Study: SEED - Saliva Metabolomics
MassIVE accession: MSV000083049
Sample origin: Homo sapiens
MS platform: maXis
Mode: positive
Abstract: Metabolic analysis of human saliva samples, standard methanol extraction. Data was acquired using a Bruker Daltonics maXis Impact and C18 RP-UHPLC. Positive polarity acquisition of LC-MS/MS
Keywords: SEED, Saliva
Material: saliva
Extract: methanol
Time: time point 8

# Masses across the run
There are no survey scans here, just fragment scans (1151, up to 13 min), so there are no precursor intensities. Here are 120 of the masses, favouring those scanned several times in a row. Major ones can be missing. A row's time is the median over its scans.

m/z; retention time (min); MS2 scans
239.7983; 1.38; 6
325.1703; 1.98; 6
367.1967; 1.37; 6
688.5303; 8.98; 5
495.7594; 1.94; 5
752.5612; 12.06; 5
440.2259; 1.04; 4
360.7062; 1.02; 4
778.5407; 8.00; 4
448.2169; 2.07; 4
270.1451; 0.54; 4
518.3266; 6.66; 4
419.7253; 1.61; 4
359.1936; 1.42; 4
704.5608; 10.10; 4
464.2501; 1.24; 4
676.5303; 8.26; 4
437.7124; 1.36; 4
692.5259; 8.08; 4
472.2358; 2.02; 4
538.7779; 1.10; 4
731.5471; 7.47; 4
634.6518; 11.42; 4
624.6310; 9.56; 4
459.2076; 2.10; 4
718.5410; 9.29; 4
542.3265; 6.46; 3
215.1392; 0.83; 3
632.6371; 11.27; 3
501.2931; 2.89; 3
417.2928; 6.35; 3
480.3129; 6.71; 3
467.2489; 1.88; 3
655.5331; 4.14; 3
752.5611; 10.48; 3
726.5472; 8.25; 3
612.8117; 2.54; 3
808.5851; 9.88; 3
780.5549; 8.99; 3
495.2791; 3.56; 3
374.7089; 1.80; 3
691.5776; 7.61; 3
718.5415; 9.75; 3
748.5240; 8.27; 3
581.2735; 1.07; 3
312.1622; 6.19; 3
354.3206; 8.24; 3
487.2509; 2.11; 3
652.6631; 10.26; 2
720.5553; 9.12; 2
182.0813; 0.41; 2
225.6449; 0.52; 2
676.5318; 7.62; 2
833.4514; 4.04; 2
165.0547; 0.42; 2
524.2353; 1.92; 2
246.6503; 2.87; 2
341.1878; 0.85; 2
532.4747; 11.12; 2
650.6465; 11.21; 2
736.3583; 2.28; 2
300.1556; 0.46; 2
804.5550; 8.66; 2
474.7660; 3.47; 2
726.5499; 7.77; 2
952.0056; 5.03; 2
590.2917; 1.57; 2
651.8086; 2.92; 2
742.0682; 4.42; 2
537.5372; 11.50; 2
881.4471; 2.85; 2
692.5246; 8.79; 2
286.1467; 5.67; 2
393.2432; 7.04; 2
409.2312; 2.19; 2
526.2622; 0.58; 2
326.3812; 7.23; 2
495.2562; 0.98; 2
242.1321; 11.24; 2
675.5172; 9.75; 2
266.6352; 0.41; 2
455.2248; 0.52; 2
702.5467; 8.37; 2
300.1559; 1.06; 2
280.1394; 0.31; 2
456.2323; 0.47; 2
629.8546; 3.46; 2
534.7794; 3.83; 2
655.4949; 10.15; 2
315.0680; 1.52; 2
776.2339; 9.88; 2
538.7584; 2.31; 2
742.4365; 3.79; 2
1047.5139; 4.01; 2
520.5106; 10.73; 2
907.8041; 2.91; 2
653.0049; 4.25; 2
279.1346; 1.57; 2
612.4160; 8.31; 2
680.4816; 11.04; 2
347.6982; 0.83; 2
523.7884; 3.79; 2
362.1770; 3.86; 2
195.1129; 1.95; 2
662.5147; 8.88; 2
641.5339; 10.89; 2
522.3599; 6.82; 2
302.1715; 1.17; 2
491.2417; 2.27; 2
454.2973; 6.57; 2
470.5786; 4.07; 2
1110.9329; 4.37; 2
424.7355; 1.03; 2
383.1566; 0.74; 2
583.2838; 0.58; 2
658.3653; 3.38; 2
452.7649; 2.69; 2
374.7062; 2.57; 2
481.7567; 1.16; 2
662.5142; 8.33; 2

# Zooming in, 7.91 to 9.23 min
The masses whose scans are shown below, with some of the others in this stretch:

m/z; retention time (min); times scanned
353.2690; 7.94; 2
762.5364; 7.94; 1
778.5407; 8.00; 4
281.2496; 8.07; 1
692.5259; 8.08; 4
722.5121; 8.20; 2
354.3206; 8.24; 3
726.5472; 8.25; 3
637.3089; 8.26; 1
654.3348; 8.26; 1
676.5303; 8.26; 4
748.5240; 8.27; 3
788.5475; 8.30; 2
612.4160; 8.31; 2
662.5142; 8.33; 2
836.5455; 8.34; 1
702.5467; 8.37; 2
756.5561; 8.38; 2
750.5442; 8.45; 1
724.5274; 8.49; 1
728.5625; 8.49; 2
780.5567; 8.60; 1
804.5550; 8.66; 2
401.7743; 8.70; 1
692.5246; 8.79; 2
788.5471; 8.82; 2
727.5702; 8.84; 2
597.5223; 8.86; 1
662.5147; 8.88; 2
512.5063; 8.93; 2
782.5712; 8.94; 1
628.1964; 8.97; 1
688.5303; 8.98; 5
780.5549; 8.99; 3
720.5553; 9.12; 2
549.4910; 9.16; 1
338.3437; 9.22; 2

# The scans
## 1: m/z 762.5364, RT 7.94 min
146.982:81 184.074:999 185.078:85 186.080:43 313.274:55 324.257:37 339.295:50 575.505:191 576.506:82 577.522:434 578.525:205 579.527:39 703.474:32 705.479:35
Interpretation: C40H77NO10P+; most likely C40H76NO10P as [M+H]+. No structure assigned.
Assigned peaks:
  577.522 C37H69O4+
  575.505 C37H67O4+
  313.274 C19H37O3+

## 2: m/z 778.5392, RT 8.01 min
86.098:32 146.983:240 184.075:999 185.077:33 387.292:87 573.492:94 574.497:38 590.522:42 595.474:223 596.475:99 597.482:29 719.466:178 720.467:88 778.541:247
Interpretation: [M+H]+ of PC 36:6, C44H76NO8P.
Assigned peaks:
  778.541 precursor
  719.466 C41H68O8P+ (C3H9N lost)
  573.492 C37H65O4+
  387.292 C25H39O3+

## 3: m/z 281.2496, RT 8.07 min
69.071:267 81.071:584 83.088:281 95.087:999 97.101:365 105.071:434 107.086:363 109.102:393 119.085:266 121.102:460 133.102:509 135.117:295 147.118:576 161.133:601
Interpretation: Composition C18H33O2+; not identified further.
Assigned peaks:
  147.118 C11H15+
  135.117 C10H15+
  133.102 C10H13+
  121.102 C9H13+
  119.085 C9H11+
  109.102 C8H13+
  107.086 C8H11+
  105.071 C8H9+
  97.101 C7H13+
  95.087 C7H11+
  83.088 C6H11+
  81.071 C6H9+
  69.071 C5H9+

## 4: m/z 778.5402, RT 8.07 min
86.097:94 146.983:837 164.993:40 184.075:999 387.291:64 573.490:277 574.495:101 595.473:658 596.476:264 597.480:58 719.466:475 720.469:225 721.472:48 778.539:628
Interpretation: Tentative composition C42H78NNaO8P+. Class: Glycerophospholipids.
Assigned peaks:
  778.539 precursor
  719.466 C39H69NaO8P+ (C3H9N lost)
  146.983 C2H5NaO4P+
  86.097 C5H12N+

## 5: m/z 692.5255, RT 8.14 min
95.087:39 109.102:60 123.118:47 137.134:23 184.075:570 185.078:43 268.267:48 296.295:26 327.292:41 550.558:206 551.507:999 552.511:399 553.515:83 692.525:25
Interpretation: Composition C37H75NO8P+; not identified further. Class: Glycerophospholipids.
Assigned peaks:
  692.525 precursor
  551.507 C35H67O4+
  550.558 C36H72NO2+
  327.292 C20H39O3+
  268.267 C17H34NO+
  123.118 C9H15+
  109.102 C8H13+

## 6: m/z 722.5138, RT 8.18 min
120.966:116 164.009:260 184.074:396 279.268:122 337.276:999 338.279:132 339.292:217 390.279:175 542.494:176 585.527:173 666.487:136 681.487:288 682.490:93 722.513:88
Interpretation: C39H74NNaO7P+; most likely C39H74NO7P as [M+Na]+. No structure assigned. Class: Glycerophospholipids.
Assigned peaks:
  722.513 precursor
  585.527 C37H70NaO3+
  164.009 C2H8NNaO4P+

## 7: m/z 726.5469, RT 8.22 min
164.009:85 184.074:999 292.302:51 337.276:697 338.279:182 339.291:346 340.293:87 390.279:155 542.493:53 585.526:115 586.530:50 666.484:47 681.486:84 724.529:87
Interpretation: Composition C41H77NO7P+; not identified further. Class: Glycerophospholipids.
Assigned peaks:
  681.486 C39H70O7P+ (C2H7N lost)
  666.484 C38H69NO6P+ (C3H8O lost)
  585.526 C39H69O3+
  339.291 C21H39O3+
  337.276 C21H37O3+
  292.302 C20H38N+

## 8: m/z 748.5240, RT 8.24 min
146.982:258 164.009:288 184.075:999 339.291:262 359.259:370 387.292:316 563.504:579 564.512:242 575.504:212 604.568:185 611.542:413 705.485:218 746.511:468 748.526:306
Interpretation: Tentative composition C41H76NNaO7P+. Class: Glycerophospholipids. This ion alone may not settle the call.
Assigned peaks:
  748.526 precursor
  705.485 C39H71NaO7P+ (C2H5N lost)
  611.542 C39H72NaO3+
  164.009 C2H8NNaO4P+
  146.982 C2H5NaO4P+

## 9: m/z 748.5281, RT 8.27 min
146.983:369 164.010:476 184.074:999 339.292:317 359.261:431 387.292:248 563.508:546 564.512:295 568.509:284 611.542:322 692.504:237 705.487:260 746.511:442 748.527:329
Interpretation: Tentative composition C41H76NNaO7P+. This ion alone may not settle the call.
Assigned peaks:
  748.527 precursor
  705.487 C39H71NaO7P+ (C2H5N lost)
  611.542 C39H72NaO3+
  146.983 C2H5NaO4P+

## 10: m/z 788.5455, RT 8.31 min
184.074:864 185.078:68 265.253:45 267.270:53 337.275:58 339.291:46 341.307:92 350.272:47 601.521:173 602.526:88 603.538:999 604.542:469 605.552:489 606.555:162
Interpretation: C42H79NO10P+; most likely C42H78NO10P as [M+H]+. No structure assigned. Class: Glycerophospholipids.
Assigned peaks:
  605.552 C39H73O4+
  603.538 C39H71O4+
  602.526 C35H73NO4P+
  601.521 C39H69O4+
  350.272 C21H36NO3+
  341.307 C21H41O3+
  339.291 C21H39O3+
  337.275 C21H37O3+
  267.270 C18H35O+
  265.253 C18H33O+

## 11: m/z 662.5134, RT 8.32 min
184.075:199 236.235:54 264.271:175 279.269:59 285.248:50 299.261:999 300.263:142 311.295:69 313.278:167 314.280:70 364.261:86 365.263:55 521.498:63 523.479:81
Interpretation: Composition C36H73NO7P+; not identified further. Class: Glycerophospholipids.
Assigned peaks:
  523.479 C33H63O4+
  521.498 C34H65O3+
  311.295 C20H39O2+
  299.261 C18H35O3+
  279.269 C19H35O+
  264.271 C18H34N+

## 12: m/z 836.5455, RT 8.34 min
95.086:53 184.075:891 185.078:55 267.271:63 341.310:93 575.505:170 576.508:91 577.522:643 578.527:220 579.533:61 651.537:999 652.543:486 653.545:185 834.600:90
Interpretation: Lipid: PS 40:6 (C46H78NO10P, [M+H]+).
Assigned peaks:
  577.522 C37H69O4+
  576.508 C33H71NO4P+
  575.505 C37H67O4+
  267.271 C18H35O+
  95.086 C7H11+

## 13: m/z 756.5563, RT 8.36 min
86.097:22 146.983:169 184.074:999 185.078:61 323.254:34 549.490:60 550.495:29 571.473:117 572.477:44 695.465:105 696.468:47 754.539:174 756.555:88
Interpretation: C42H79NO8P+; most likely C42H78NO8P as [M+H]+. No structure assigned.
Assigned peaks:
  756.555 precursor
  571.473 C37H63O4+
  549.490 C35H65O4+

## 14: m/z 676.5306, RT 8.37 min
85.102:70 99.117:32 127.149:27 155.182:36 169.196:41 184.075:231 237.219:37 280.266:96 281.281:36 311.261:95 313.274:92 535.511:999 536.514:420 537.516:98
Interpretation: Composition C37H75NO7P+; not identified further.
Assigned peaks:
  535.511 C35H67O3+
  313.274 C19H37O3+
  311.261 C19H35O3+
  280.266 C18H34NO+
  169.196 C12H25+
  85.102 C6H13+

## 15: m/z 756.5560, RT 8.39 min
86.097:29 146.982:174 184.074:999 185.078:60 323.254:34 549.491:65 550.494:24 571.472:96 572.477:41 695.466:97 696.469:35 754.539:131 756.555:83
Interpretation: C42H79NO8P+; most likely C42H78NO8P as [M+H]+. No structure assigned. Class: Glycerophospholipids.
Assigned peaks:
  756.555 precursor
  571.472 C37H63O4+
  549.491 C35H65O4+

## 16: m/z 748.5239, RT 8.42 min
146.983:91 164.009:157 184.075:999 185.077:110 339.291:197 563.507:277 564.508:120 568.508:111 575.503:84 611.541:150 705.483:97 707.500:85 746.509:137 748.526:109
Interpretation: Composition C41H76NNaO7P+; not identified further. Class: Glycerophospholipids. This ion alone may not settle the call.
Assigned peaks:
  748.526 precursor
  705.483 C39H71NaO7P+ (C2H5N lost)
  611.541 C39H72NaO3+

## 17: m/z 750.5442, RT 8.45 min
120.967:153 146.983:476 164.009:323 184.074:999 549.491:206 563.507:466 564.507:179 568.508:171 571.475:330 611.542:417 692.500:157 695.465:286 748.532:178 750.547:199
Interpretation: Composition C41H78NNaO7P+; not identified further. Class: Glycerophospholipids. This ion alone may not settle the call.
Assigned peaks:
  750.547 precursor
  611.542 C39H72NaO3+
  146.983 C2H5NaO4P+

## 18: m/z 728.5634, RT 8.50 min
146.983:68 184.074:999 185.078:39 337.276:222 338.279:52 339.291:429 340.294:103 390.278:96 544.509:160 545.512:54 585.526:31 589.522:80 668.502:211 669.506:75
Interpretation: Composition C41H79NO7P+; not identified further. Class: Glycerophospholipids.
Assigned peaks:
  668.502 C38H71NO6P+ (C3H8O lost)
  589.522 C38H69O4+
  339.291 C21H39O3+
  337.276 C21H37O3+
  146.983 C4H4O4P+

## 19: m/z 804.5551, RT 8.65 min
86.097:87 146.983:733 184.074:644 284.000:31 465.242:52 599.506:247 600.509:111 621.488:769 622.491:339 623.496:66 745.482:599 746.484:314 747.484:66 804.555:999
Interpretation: A weak lead: PC 36:4, C44H80NO8P, [M+Na]+.
Assigned peaks:
  804.555 precursor
  746.484 C40H70NNaO8P+ (C4H10 lost)
  745.482 C41H71NaO8P+ (C3H9N lost)
  146.983 C2H5NaO4P+
  86.097 C5H12N+

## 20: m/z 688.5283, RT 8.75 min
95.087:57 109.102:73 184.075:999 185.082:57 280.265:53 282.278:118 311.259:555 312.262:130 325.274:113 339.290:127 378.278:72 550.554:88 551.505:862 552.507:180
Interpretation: [M+H]+ of PC O-30:2, C38H74NO7P (rule-based lipid annotation).
Assigned peaks:
  551.505 C35H67O4+
  339.290 C21H39O3+
  325.274 C20H37O3+
  311.259 C19H35O3+
  282.278 C18H36NO+
  280.265 C18H34NO+
  185.082 C9H13O4+
  109.102 C8H13+
  95.087 C7H11+

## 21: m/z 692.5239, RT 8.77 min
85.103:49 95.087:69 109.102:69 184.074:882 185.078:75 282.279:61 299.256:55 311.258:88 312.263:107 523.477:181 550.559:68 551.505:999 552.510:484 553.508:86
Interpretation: Composition C37H75NO8P+; not identified further. Class: Glycerophospholipids.
Assigned peaks:
  551.505 C35H67O4+
  550.559 C36H72NO2+
  523.477 C33H63O4+
  311.258 C19H35O3+
  282.279 C18H36NO+
  184.074 C5H15NO4P+
  109.102 C8H13+
  95.087 C7H11+
  85.103 C6H13+

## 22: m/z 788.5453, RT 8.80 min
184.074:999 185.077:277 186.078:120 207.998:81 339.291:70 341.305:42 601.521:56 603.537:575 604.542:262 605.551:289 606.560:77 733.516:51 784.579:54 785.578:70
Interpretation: C42H79NO10P+; most likely C42H78NO10P as [M+H]+. No structure assigned. Class: Glycerophospholipids.
Assigned peaks:
  603.537 C39H71O4+
  601.521 C39H69O4+
  341.305 C21H41O3+
  339.291 C21H39O3+

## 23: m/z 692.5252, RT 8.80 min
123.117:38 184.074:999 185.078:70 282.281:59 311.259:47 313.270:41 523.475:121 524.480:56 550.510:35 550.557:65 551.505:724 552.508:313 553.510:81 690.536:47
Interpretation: Composition C37H75NO8P+; not identified further. Class: Glycerophospholipids.
Assigned peaks:
  551.505 C35H67O4+
  550.557 C36H72NO2+
  523.475 C33H63O4+
  311.259 C19H35O3+
  282.281 C18H36NO+
  184.074 C5H15NO4P+

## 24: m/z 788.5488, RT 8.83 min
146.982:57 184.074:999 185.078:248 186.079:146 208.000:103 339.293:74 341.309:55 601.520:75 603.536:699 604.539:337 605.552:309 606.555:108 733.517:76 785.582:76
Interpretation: C42H79NO10P+; most likely C42H78NO10P as [M+H]+. No structure assigned. Class: Glycerophospholipids.
Assigned peaks:
  605.552 C39H73O4+
  603.536 C39H71O4+
  341.309 C21H41O3+
  208.000 C5H7NO6P+
  184.074 C5H15NO4P+

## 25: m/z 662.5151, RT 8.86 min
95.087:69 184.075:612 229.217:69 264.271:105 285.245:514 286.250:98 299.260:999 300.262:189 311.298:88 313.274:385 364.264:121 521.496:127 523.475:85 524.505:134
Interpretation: Composition C36H73NO7P+; not identified further.
Assigned peaks:
  524.505 C33H66NO3+
  523.475 C33H63O4+
  521.496 C34H65O3+
  313.274 C19H37O3+
  311.298 C20H39O2+
  299.260 C18H35O3+
  285.245 C17H33O3+
  264.271 C18H34N+
  229.217 C14H29O2+
  95.087 C7H11+

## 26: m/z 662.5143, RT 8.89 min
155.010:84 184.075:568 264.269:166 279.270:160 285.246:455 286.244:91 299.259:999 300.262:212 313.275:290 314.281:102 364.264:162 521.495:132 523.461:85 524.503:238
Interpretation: Composition C36H73NO7P+; not identified further. Class: Glycerophospholipids.
Assigned peaks:
  521.495 C34H65O3+
  313.275 C19H37O3+
  299.259 C18H35O3+
  285.246 C17H33O3+
  279.270 C19H35O+
  264.269 C18H34N+
  155.010 C3H8O5P+

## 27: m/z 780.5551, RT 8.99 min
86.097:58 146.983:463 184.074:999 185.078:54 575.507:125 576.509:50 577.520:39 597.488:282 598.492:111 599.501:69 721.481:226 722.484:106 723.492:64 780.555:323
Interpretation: Tentative composition C42H80NNaO8P+.
Assigned peaks:
  780.555 precursor
  723.492 C39H73NaO8P+ (C3H7N lost)
  721.481 C39H71NaO8P+ (C3H9N lost)
  146.983 C2H5NaO4P+
  86.097 C5H12N+

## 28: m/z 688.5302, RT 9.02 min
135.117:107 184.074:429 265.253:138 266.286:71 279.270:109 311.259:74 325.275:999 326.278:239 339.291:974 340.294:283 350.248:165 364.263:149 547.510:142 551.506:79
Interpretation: Composition C38H75NO7P+; not identified further. Class: Glycerophospholipids.
Assigned peaks:
  551.506 C35H67O4+
  547.510 C36H67O3+
  339.291 C21H39O3+
  325.275 C20H37O3+
  311.259 C19H35O3+
  279.270 C19H35O+
  266.286 C18H36N+
  265.253 C18H33O+
  184.074 C5H15NO4P+
  135.117 C10H15+

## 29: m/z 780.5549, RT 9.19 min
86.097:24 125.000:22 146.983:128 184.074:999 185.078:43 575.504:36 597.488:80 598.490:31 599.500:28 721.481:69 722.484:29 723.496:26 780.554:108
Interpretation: Tentative composition C42H80NNaO8P+. Class: Glycerophospholipids.
Assigned peaks:
  780.554 precursor
  721.481 C39H71NaO8P+ (C3H9N lost)
  146.983 C2H5NaO4P+

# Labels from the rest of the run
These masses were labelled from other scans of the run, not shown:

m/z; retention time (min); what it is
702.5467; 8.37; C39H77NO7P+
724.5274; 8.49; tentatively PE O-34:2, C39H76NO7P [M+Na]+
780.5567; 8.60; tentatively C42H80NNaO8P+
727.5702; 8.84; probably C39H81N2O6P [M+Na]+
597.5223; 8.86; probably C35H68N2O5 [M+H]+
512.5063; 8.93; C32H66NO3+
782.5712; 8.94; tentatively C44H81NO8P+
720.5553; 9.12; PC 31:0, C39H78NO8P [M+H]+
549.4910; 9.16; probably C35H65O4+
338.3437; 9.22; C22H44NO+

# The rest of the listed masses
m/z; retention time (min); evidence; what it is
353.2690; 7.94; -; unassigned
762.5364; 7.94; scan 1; probably C40H76NO10P [M+H]+
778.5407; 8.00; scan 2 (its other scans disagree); PC 36:6, C44H76NO8P [M+H]+
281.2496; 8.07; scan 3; C18H33O2+
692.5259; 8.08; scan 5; C37H75NO8P+
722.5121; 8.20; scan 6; probably C39H74NO7P [M+Na]+
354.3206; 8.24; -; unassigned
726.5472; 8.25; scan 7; C41H77NO7P+
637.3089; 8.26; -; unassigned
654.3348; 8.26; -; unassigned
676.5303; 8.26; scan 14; C37H75NO7P+
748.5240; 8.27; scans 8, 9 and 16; tentatively C41H76NNaO7P+
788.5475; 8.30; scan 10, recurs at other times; probably C42H78NO10P [M+H]+ (perhaps background, or a peak's tail)
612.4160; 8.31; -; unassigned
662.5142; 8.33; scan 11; C36H73NO7P+
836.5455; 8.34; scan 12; PS 40:6, C46H78NO10P [M+H]+
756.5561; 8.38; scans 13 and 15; probably C42H78NO8P [M+H]+
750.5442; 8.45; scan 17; probably C41H78NNaO7P+
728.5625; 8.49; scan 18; C41H79NO7P+
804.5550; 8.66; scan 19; tentatively PC 36:4, C44H80NO8P [M+Na]+
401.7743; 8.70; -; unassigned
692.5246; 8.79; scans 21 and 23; C37H75NO8P+
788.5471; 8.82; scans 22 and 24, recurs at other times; probably C42H78NO10P [M+H]+ (perhaps background, or a peak's tail)
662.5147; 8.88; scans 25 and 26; C36H73NO7P+
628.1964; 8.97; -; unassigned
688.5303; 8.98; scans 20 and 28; PC O-30:2, C38H74NO7P [M+H]+
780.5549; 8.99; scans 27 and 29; tentatively C42H80NNaO8P+